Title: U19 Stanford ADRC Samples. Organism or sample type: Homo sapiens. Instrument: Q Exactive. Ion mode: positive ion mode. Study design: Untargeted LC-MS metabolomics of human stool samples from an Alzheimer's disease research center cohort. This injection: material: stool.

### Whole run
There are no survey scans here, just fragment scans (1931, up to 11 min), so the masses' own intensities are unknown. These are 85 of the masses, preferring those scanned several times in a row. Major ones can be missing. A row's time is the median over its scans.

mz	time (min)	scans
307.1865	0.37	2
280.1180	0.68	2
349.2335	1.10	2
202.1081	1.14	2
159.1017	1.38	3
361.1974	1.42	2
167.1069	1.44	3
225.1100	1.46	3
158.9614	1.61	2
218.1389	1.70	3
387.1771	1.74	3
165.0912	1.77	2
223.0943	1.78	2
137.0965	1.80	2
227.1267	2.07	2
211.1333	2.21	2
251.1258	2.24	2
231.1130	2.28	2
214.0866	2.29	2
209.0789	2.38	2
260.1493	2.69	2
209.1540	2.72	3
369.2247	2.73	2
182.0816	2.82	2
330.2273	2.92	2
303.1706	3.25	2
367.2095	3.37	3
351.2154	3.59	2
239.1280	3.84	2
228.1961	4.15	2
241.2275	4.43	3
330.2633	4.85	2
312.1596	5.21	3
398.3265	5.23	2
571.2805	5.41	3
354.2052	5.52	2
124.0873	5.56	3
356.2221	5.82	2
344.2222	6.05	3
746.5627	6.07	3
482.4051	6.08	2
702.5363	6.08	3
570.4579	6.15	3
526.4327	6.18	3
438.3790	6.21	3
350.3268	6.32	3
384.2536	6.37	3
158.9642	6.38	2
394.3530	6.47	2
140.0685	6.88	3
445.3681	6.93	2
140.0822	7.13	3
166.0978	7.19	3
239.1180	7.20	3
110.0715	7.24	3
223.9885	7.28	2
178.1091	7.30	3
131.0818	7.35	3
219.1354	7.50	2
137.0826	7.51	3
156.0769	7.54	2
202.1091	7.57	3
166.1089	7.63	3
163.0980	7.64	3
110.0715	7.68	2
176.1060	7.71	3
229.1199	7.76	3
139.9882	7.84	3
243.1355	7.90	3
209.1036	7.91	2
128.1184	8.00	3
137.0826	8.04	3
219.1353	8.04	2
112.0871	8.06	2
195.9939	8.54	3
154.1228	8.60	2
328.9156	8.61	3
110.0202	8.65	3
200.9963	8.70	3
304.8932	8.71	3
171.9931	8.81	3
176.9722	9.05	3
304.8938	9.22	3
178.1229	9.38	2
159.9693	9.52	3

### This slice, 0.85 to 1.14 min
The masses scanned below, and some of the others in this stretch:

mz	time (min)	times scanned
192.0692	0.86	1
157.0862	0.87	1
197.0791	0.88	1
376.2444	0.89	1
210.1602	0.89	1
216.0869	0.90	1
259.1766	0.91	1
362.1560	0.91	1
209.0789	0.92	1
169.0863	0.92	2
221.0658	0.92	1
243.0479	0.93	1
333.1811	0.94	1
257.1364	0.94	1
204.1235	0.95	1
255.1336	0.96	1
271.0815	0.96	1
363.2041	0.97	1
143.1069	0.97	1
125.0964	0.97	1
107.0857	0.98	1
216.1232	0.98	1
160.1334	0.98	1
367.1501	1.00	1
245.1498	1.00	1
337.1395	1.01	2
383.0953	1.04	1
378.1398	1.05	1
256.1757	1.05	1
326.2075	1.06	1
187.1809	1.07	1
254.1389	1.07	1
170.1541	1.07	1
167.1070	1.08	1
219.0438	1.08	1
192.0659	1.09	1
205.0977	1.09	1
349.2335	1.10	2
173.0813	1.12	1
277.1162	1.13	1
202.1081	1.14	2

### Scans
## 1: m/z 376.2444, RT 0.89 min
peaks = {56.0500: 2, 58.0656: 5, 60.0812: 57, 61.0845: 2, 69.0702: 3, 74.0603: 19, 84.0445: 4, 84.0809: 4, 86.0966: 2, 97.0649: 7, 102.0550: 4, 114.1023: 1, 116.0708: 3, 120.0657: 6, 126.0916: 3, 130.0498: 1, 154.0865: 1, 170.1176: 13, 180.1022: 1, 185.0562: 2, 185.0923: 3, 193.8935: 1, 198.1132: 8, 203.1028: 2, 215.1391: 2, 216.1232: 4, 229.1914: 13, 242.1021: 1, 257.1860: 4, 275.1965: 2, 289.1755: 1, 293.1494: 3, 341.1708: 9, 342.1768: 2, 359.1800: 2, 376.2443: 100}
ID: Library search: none. Candidate ion formulas, none certain: C17H34N3O6+, score 0.40. Low-mass fragments fit 170.1176 C9H16NO2+, 126.0916 C7H12NO+, 120.0657 C4H10NO3+, 102.0550 C4H8NO2+, 97.0649 C6H9O+, 84.0809 C5H10N+, 84.0445 C4H6NO+, 74.0603 C3H8NO+, 69.0702 C5H9+, 60.0812 C3H10N+, 58.0656 C3H8N+.

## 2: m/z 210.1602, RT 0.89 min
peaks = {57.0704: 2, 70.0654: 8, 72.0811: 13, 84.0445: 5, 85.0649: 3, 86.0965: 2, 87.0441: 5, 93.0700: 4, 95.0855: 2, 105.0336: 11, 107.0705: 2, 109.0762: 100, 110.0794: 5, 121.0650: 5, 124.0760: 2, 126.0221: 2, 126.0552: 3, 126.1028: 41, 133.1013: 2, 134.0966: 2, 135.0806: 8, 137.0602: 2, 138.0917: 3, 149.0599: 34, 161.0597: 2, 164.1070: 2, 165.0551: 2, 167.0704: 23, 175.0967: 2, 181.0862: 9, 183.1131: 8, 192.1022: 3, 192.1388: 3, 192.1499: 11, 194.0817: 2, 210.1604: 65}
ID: Likely formula C11H19N3O ([M+H]+, ion C11H20N3O+). Class: Fatty Acyls.
Annotated peaks: 210.1604: C11H20N3O+ (precursor) | 192.1499: C11H18N3+ loss of H2O | 135.0806: C9H11O+ loss of C2H9N3 | 126.1028: C6H12N3+ loss of C5H8O | 121.0650: C8H9O+ loss of C3H11N3 | 109.0762: C6H9N2+ | 105.0336: C7H5O+ | 84.0445: C4H6NO+ | 72.0811: C4H10N+ | 70.0654: C4H8N+

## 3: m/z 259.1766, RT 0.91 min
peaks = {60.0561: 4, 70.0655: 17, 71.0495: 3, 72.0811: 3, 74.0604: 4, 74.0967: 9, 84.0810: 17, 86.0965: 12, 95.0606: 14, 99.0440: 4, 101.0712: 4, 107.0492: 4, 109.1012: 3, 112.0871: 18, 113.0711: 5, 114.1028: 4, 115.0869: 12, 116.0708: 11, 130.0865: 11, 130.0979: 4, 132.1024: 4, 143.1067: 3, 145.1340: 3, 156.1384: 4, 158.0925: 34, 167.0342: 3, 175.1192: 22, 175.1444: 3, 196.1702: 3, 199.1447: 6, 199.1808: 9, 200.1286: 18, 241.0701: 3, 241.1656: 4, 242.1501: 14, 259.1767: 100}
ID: Likely formula C11H22N4O3 ([M+H]+, ion C11H23N4O3+). Class: Carboxylic acids and derivatives.
Annotated peaks: 259.1767: C11H23N4O3+ (precursor) | 242.1501: C11H20N3O3+ loss of NH3 | 241.1656: C11H21N4O2+ loss of H2O | 200.1286: C10H18NO3+ loss of CH5N3 | 199.1447: C10H19N2O2+ loss of CH4N2O | 175.1444: C8H19N2O2+ loss of C3H4N2O | 175.1192: C6H15N4O2+ loss of C5H8O | 158.0925: C6H12N3O2+ | 156.1384: C9H18NO+ | 145.1340: C7H17N2O+ | 143.1067: C8H15O2+ | 132.1024: C6H14NO2+ | 130.0979: C5H12N3O+ | 130.0865: C6H12NO2+ | 116.0708: C5H10NO2+ | 115.0869: C5H11N2O+ | 114.1028: C5H12N3+ | 113.0711: C5H9N2O+ | 112.0871: C5H10N3+ | 109.1012: C8H13+ | 107.0492: C7H7O+ | 101.0712: C4H9N2O+ | 99.0440: C5H7O2+ | 95.0606: C5H7N2+ | 86.0965: C5H12N+ | 84.0810: C5H10N+ | 74.0967: C4H12N+ | 74.0604: C3H8NO+ | 72.0811: C4H10N+ | 71.0495: C4H7O+ | 70.0655: C4H8N+

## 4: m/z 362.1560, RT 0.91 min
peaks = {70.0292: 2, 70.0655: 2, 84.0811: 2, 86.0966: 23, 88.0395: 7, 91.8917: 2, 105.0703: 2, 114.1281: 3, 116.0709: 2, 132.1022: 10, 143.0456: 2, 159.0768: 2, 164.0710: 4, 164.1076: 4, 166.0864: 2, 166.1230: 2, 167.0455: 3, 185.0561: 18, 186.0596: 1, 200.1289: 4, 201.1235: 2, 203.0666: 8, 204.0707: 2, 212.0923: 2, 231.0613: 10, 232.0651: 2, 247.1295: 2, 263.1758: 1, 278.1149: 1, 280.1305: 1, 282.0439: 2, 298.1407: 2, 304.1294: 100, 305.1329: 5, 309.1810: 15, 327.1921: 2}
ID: Best ion formula, uncertain: C14H24N3O8+.

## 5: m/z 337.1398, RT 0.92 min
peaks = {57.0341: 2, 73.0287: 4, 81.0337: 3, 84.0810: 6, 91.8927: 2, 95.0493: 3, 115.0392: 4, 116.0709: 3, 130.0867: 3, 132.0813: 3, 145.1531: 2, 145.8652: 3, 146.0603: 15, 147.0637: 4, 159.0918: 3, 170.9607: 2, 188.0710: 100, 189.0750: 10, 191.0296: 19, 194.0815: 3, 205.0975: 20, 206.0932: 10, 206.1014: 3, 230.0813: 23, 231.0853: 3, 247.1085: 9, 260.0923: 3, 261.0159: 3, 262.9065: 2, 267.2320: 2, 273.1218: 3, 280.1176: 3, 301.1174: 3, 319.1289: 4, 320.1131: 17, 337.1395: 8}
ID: Likely formula C16H20N2O6 ([M+H]+, ion C16H21N2O6+).
Candidates for C16H20N2O6 [M+H]+, with the chance of each: NC(Cc1cn(C2OC(CO)C(O)C2O)c2ccccc12)C(=O)O (in silico) 0.19 | NC(Cc1cn(C2OCC(O)C(O)C2O)c2ccccc12)C(=O)O 0.10 | NC(Cc1c(C2OCC(O)C(O)C2O)[nH]c2ccccc12)C(=O)O 0.05 | something else 0.66
Annotated peaks: 337.1395: C16H21N2O6+ (precursor) | 320.1131: C16H18NO6+ loss of NH3 | 247.1085: C13H15N2O3+ loss of C3H6O3 | 230.0813: C13H12NO3+ | 206.0932: C12H14O3+• | 205.0975: C11H13N2O2+ | 191.0296: C5H7N2O6+ | 188.0710: C11H10NO2+ | 146.0603: C9H8NO+ | 84.0810: C5H10N+

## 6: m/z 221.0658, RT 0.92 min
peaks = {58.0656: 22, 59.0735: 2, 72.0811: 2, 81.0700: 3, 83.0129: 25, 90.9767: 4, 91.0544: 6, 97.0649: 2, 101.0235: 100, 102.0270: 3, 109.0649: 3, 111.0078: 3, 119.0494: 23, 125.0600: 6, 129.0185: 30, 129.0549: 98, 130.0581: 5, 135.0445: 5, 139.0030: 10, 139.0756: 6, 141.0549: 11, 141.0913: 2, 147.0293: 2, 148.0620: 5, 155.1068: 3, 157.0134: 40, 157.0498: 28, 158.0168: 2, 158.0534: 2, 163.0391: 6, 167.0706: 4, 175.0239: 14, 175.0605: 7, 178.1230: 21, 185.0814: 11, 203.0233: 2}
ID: Likely formula C8H12O7 ([M+H]+, ion C8H13O7+).
Candidates for C8H12O7 [M+H]+, with the chance of each: 2-(2-ethoxy-1-hydroxy-2-oxoethyl)butanedioic acid, CCOC(=O)C(O)C(CC(=O)O)C(=O)O 0.17 | 2-(2-ethoxy-2-oxoethyl)-3-hydroxybutanedioic acid, CCOC(=O)CC(C(=O)O)C(O)C(=O)O 0.14 | 2-(2-ethoxy-2-oxoethyl)-2-hydroxybutanedioic acid, CCOC(=O)CC(O)(CC(=O)O)C(=O)O 0.04 | 2-ethoxycarbonyl-2-(1-hydroxyethyl)propanedioic acid, CCOC(=O)C(C(=O)O)(C(=O)O)C(C)O 0.04 | something else 0.61
Annotated peaks: 175.0605: C7H11O5+ loss of CH2O2 | 175.0239: C6H7O6+ loss of C2H6O | 157.0498: C7H9O4+ loss of CH2O2 + H2O | 157.0134: C6H5O5+ | 141.0549: C7H9O3+ loss of CH4O4 | 129.0549: C6H9O3+ loss of C2H4O4 | 129.0185: C5H5O4+ loss of C3H8O3 | 125.0600: C7H9O2+ loss of CH4O5 | 101.0235: C4H5O3+ | 91.0544: C7H7+ | 83.0129: C4H3O2+

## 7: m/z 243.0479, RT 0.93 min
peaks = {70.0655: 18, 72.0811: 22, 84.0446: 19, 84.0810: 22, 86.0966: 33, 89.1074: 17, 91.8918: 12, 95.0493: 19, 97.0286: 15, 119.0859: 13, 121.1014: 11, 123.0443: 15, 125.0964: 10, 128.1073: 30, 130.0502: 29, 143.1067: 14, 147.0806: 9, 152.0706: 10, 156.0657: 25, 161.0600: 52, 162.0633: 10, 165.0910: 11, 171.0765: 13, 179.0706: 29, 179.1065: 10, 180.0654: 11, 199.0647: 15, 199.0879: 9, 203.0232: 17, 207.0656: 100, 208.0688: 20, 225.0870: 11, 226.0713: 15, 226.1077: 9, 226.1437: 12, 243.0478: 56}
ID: Elutes with scan 6, and together they fit one molecule, C8H12O7, as [M+H]+ there and [M+Na]+ here. Without that clue: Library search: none. Formula: undetermined. Low-mass fragments fit 97.0286 C5H5O2+, 84.0446 C4H6NO+. Possible markers: 84.0446 (glutamate or glutamine fragment).

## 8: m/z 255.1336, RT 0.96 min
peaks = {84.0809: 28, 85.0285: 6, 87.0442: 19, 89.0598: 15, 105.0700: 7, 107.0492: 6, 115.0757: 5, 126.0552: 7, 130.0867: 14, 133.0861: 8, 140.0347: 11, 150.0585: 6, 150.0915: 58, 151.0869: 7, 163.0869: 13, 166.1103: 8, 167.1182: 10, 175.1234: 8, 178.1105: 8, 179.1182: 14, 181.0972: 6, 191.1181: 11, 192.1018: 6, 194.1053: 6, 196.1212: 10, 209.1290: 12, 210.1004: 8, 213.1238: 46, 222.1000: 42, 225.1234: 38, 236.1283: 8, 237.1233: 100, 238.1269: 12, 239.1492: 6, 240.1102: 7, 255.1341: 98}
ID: Best ion formula, uncertain: C12H19N2O4+.
Annotated peaks: 255.1341: C12H19N2O4+ (precursor) | 237.1233: C12H17N2O3+ loss of H2O | 225.1234: C11H17N2O3+ loss of CH2O | 222.1000: C11H14N2O3+• | 213.1238: C10H17N2O3+ loss of C2H2O | 209.1290: C11H17N2O2+ loss of CH2O2 | 196.1212: C10H16N2O2+• | 192.1018: C11H14NO2+ loss of CH5NO2 | 191.1181: C11H15N2O+ loss of CH2O2 + H2O | 181.0972: C9H13N2O2+ loss of C3H6O2 | 179.1182: C10H15N2O+ loss of C2H4O3 | 175.1234: C11H15N2+ loss of CH4O4 | 167.1182: C9H15N2O+ loss of C3H4O3 | 163.0869: C9H11N2O+ loss of C3H8O3 | 151.0869: C8H11N2O+ | 150.0915: C9H12NO+ | 140.0347: C6H6NO3+ | 133.0861: C6H13O3+ | 130.0867: C6H12NO2+ | 126.0552: C6H8NO2+ | 115.0757: C6H11O2+ | 107.0492: C7H7O+ | 105.0700: C8H9+ | 89.0598: C4H9O2+ | 87.0442: C4H7O2+ | 85.0285: C4H5O2+ | 84.0809: C5H10N+

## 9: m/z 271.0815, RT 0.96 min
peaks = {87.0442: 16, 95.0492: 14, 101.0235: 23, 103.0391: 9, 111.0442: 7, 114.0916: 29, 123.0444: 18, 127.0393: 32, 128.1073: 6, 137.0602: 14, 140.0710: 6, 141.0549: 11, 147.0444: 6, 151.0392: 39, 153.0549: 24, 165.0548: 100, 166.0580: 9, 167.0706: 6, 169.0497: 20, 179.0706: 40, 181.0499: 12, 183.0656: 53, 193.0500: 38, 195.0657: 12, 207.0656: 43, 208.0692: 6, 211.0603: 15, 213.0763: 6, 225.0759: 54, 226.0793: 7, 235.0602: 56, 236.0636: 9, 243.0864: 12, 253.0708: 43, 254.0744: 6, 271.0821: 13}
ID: Likely formula C12H14O7 ([M+H]+, ion C12H15O7+).
Annotated peaks: 271.0821: C12H15O7+ (precursor) | 253.0708: C12H13O6+ loss of H2O | 243.0864: C11H15O6+ loss of CO | 235.0602: C12H11O5+ loss of 2 H2O | 225.0759: C11H13O5+ loss of CH2O2 | 213.0763: C10H13O5+ loss of C2H2O2 | 211.0603: C10H11O5+ loss of C2H4O2 | 207.0656: C11H11O4+ loss of CH2O2 + H2O | 195.0657: C10H11O4+ loss of C2H4O3 | 193.0500: C10H9O4+ loss of C2H6O3 | 183.0656: C9H11O4+ loss of C3H4O3 | 181.0499: C9H9O4+ loss of C3H6O3 | 179.0706: C10H11O3+ loss of C2H4O4 | 169.0497: C8H9O4+ | 167.0706: C9H11O3+ | 165.0548: C9H9O3+ | 153.0549: C8H9O3+ | 151.0392: C8H7O3+ | 147.0444: C9H7O2+ | 141.0549: C7H9O3+ | 137.0602: C8H9O2+ | 127.0393: C6H7O3+ | 123.0444: C7H7O2+ | 111.0442: C6H7O2+ | 103.0391: C4H7O3+ | 101.0235: C4H5O3+ | 95.0492: C6H7O+ | 87.0442: C4H7O2+

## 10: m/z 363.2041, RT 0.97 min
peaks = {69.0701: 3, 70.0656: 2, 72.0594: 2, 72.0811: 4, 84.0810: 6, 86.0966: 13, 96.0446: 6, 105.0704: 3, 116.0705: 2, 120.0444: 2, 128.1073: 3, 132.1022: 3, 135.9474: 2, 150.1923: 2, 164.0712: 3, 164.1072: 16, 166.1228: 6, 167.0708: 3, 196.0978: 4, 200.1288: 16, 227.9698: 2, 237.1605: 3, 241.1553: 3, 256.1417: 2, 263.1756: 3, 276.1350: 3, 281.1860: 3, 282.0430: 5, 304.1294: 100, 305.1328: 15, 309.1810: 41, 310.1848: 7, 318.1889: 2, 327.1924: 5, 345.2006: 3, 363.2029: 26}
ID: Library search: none. Formula: undetermined. Low-mass fragments fit 166.1228 C10H16NO+, 164.1072 C10H14NO+, 96.0446 C5H6NO+, 86.0966 C5H12N+, 84.0810 C5H10N+.

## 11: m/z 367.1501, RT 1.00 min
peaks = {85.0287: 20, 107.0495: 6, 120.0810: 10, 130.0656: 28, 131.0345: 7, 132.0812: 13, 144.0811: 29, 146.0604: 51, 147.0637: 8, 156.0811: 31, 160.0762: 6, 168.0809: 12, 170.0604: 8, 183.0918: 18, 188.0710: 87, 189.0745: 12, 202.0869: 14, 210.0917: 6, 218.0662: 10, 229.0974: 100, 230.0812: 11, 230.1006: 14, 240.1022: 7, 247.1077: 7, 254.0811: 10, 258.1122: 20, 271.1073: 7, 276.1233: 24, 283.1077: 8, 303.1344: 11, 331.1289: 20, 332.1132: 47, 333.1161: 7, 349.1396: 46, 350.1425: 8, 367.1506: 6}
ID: Tentative: 1-beta-D-Glucopyranosyl-L-tryptophan (C17H22N2O7, [M+H]+), NC(Cc1cn(C2OC(CO)C(O)C(O)C2O)c2ccccc12)C(=O)O, or a close isomer.
Annotated peaks: 367.1506: C17H23N2O7+ (precursor) | 332.1132: C17H18NO6+ loss of H2O + NH3 | 303.1344: C16H19N2O4+ loss of CH2O2 + H2O | 276.1233: C15H18NO4+ loss of C2H5NO3 | 258.1122: C15H16NO3+ | 240.1022: C15H14NO2+ | 230.0812: C13H12NO3+ | 229.0974: C13H13N2O2+ | 218.0662: C8H12NO6+ | 210.0917: C14H12NO+ | 202.0869: C12H12NO2+ | 188.0710: C11H10NO2+ | 183.0918: C12H11N2+ | 170.0604: C11H8NO+ | 168.0809: C12H10N+ | 160.0762: C10H10NO+ | 156.0811: C11H10N+ | 146.0604: C9H8NO+ | 144.0811: C10H10N+ | 132.0812: C9H10N+ | 130.0656: C9H8N+ | 85.0287: C4H5O2+

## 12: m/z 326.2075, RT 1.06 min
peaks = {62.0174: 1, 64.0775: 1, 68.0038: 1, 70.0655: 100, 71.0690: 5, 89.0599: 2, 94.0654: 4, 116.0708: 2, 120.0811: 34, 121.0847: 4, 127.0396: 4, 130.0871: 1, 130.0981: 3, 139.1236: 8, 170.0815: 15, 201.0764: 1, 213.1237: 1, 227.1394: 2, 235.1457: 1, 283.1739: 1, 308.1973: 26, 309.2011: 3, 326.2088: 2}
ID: Likely formula C16H27N3O4 ([M+H]+, ion C16H28N3O4+).
Candidates for C16H27N3O4 [M+H]+, with the chance of each: Ile-Pro-Pro, CCC(C)C(N)C(=O)N1CCCC1C(=O)N1CCCC1C(=O)O 0.18 | Leu-Pro-Pro, CC(C)CC(N)C(=O)N1CCCC1C(=O)N1CCCC1C(=O)O 0.11 | Pro-Ile-Pro, CCC(C)C(NC(=O)C1CCCN1)C(=O)N1CCCC1C(=O)O 0.03 | something else 0.68
Annotated peaks: 326.2088: C16H28N3O4+ (precursor) | 308.1973: C16H26N3O3+ loss of H2O | 170.0815: C8H12NO3+ | 139.1236: C8H15N2+ | 127.0396: C6H7O3+ | 120.0811: C8H10N+ | 94.0654: C6H8N+ | 70.0655: C4H8N+

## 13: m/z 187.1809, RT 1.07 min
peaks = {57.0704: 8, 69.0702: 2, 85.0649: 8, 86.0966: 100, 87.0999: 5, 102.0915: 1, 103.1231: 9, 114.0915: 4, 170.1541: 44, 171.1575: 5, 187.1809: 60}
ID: Likely formula C10H22N2O ([M+H]+, ion C10H23N2O+).
Candidates for C10H22N2O [M+H]+, with the chance of each: C5:0 Cadaverine, CCCCC(=O)NCCCCCN (in silico) 0.06 | N-(5-aminopentyl)-3-methylbutanamide, CC(C)CC(=O)NCCCCCN (in silico) 0.05 | something else 0.89
Annotated peaks: 187.1809: C10H23N2O+ (precursor) | 170.1541: C10H20NO+ loss of NH3 | 114.0915: C6H12NO+ loss of C4H11N | 103.1231: C5H15N2+ loss of C5H8O | 86.0966: C5H12N+ | 85.0649: C5H9O+ | 57.0704: C4H9+

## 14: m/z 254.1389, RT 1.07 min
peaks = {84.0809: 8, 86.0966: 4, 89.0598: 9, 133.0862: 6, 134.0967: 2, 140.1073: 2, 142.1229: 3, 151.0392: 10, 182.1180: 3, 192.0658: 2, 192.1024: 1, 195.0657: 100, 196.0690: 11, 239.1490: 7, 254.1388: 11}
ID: Likely formula C13H20NO4 ([M]+, ion C13H20NO4+).
Candidates for C13H20NO4 [M]+, with the chance of each: 2-(4-hydroxy-3-methoxybenzoyl)oxyethyl-trimethylazanium, COc1cc(C(=O)OCC[N+](C)(C)C)ccc1O (in silico) 0.18 | something else 0.82
Annotated peaks: 254.1388: C13H20NO4+ (precursor) | 195.0657: C10H11O4+ loss of C3H9N | 151.0392: C8H7O3+ | 133.0862: C6H13O3+ | 89.0598: C4H9O2+ | 84.0809: C5H10N+

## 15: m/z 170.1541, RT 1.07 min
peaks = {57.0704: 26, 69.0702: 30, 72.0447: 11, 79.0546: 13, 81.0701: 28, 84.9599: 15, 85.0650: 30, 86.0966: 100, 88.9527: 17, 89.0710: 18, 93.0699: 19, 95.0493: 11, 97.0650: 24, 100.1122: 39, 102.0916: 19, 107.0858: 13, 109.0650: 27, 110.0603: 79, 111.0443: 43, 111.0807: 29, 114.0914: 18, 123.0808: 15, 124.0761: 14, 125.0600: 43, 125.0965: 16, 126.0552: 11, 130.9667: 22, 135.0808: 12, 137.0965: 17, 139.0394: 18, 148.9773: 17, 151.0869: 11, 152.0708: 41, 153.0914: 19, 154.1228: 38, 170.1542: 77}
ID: Appears at about the same time as scan 13, and together they fit one molecule, C10H22N2O, as [M+H]+ there and [M+H-NH3]+ here. That would make the ion C10H20NO+.
Annotated peaks: 170.1542: C10H20NO+ (precursor) | 154.1228: C9H16NO+ loss of CH4 | 125.0965: C8H13O+ loss of C2H7N | 114.0914: C6H12NO+ loss of C4H8 | 111.0807: C7H11O+ loss of C3H9N | 107.0858: C8H11+ | 102.0916: C5H12NO+ loss of C5H8 | 100.1122: C6H14N+ loss of C4H6O | 97.0650: C6H9O+ loss of C4H11N | 93.0699: C7H9+ | 86.0966: C5H12N+ loss of C5H8O | 85.0650: C5H9O+ loss of C5H11N | 81.0701: C6H9+ loss of C4H11NO | 79.0546: C6H7+ | 72.0447: C3H6NO+ loss of C7H14 | 69.0702: C5H9+ | 57.0704: C4H9+

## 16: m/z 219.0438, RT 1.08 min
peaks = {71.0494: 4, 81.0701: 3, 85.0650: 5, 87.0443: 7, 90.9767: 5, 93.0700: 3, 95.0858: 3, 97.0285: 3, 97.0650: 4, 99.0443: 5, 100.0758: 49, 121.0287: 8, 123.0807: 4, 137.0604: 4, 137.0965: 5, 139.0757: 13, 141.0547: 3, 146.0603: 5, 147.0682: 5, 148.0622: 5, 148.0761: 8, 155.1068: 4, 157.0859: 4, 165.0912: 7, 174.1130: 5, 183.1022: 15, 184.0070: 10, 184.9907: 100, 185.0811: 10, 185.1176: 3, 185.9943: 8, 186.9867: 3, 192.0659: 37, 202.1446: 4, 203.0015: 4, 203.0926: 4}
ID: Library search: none. Formula: undetermined. Losses from the precursor: H2O + NH3 to 184.0070. Low-mass fragments fit 139.0757 C8H11O2+, 100.0758 C5H10NO+, 87.0443 C4H7O2+, 85.0650 C5H9O+.

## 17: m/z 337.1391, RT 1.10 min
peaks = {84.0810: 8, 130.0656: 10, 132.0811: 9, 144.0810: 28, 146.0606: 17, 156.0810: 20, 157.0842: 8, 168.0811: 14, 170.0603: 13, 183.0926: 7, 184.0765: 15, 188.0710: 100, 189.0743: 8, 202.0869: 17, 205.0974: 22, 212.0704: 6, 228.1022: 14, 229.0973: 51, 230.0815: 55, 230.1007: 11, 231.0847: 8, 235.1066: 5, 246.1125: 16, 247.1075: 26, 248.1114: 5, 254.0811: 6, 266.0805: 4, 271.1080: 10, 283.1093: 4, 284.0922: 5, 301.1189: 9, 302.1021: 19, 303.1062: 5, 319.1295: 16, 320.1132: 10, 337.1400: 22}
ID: Likely formula C16H20N2O6 ([M+H]+, ion C16H21N2O6+).
Candidates for C16H20N2O6 [M+H]+, with the chance of each: NC(Cc1cn(C2OC(CO)C(O)C2O)c2ccccc12)C(=O)O (in silico) 0.05 | NC(Cc1c(C2OCC(O)C(O)C2O)[nH]c2ccccc12)C(=O)O 0.04 | NC(Cc1c(C2OC(CO)C(O)C2O)[nH]c2ccccc12)C(=O)O (in silico) 0.03 | NC(Cc1cn(C2OCC(O)C(O)C2O)c2ccccc12)C(=O)O 0.03 | something else 0.85
Annotated peaks: 337.1400: C16H21N2O6+ (precursor) | 320.1132: C16H18NO6+ loss of NH3 | 319.1295: C16H19N2O5+ loss of H2O | 302.1021: C16H16NO5+ loss of H2O + NH3 | 301.1189: C16H17N2O4+ loss of 2 H2O | 284.0922: C16H14NO4+ loss of 2 H2O + NH3 | 283.1093: C16H15N2O3+ loss of 3 H2O | 271.1080: C15H15N2O3+ | 254.0811: C15H12NO3+ | 247.1075: C13H15N2O3+ loss of C3H6O3 | 246.1125: C14H16NO3+ loss of C2H5NO3 | 230.0815: C13H12NO3+ | 229.0973: C13H13N2O2+ | 228.1022: C14H14NO2+ | 212.0704: C13H10NO2+ | 205.0974: C11H13N2O2+ | 202.0869: C12H12NO2+ | 188.0710: C11H10NO2+ | 184.0765: C12H10NO+ | 183.0926: C12H11N2+ | 170.0603: C11H8NO+ | 168.0811: C12H10N+ | 156.0810: C11H10N+ | 146.0606: C9H8NO+ | 144.0810: C10H10N+ | 132.0811: C9H10N+ | 130.0656: C9H8N+ | 84.0810: C5H10N+

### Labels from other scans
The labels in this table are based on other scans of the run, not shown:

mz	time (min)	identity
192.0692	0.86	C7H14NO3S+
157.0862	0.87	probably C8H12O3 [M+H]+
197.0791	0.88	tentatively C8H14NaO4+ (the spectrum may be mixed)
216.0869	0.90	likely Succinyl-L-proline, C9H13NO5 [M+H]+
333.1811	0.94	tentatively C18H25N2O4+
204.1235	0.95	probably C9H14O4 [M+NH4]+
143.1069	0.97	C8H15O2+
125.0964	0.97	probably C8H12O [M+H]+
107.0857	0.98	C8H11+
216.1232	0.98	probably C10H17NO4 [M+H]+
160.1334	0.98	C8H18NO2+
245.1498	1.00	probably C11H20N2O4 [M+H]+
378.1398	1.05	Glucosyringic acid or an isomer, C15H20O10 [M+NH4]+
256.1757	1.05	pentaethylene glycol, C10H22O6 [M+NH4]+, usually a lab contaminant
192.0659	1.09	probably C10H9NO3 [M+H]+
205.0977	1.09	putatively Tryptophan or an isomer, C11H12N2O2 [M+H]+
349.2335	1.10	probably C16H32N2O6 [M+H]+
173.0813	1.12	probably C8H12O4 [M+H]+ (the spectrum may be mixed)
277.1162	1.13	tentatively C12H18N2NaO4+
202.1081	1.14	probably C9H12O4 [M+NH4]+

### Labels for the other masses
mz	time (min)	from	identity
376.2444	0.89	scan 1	not assigned
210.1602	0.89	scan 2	probably C11H19N3O [M+H]+
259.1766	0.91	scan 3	probably C11H22N4O3 [M+H]+
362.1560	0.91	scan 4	tentatively C14H24N3O8+
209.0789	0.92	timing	probably [M+Na]+ of the molecule that gives 204.1235 (C9H14O4)
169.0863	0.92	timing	probably [M+H-H2O]+ of the molecule that gives 204.1235 (C9H14O4)
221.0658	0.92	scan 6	probably C8H12O7 [M+H]+
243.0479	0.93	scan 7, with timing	probably [M+Na]+ of the molecule that gives 221.0658 (C8H12O7)
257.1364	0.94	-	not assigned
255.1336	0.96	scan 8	tentatively C12H19N2O4+
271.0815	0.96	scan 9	probably C12H14O7 [M+H]+
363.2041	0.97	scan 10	not assigned
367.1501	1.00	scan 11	tentatively 1-beta-D-Glucopyranosyl-L-tryptophan or an isomer, C17H22N2O7 [M+H]+
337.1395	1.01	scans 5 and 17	probably C16H20N2O6 [M+H]+
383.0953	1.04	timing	probably [M+Na]+ of the molecule that gives 378.1398 (Glucosyringic acid or an isomer)
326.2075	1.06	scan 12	probably C16H27N3O4 [M+H]+
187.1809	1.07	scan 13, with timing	probably [M+NH4]+ of the molecule that gives 170.1541 (C10H19NO)
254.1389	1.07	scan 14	probably C13H20NO4 [M]+
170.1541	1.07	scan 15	probably C10H19NO [M+H]+
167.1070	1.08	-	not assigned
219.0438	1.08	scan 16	not assigned

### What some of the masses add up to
- At 0.92 min, 2 masses probably come from one molecule, C8H12O7: 221.0658 [M+H]+ and 243.0479 [M+Na]+.
- At 0.95 min, 3 masses probably come from one molecule, C9H14O4: 204.1235 [M+NH4]+, 209.0789 [M+Na]+ and 169.0863 [M+H-H2O]+.
- At 1.05 min, 2 masses probably come from one molecule, Glucosyringic acid or an isomer (C15H20O10): 378.1398 [M+NH4]+ and 383.0953 [M+Na]+.
- At 1.07 min, 2 masses probably come from one molecule, C10H19NO: 170.1541 [M+H]+ and 187.1809 [M+NH4]+.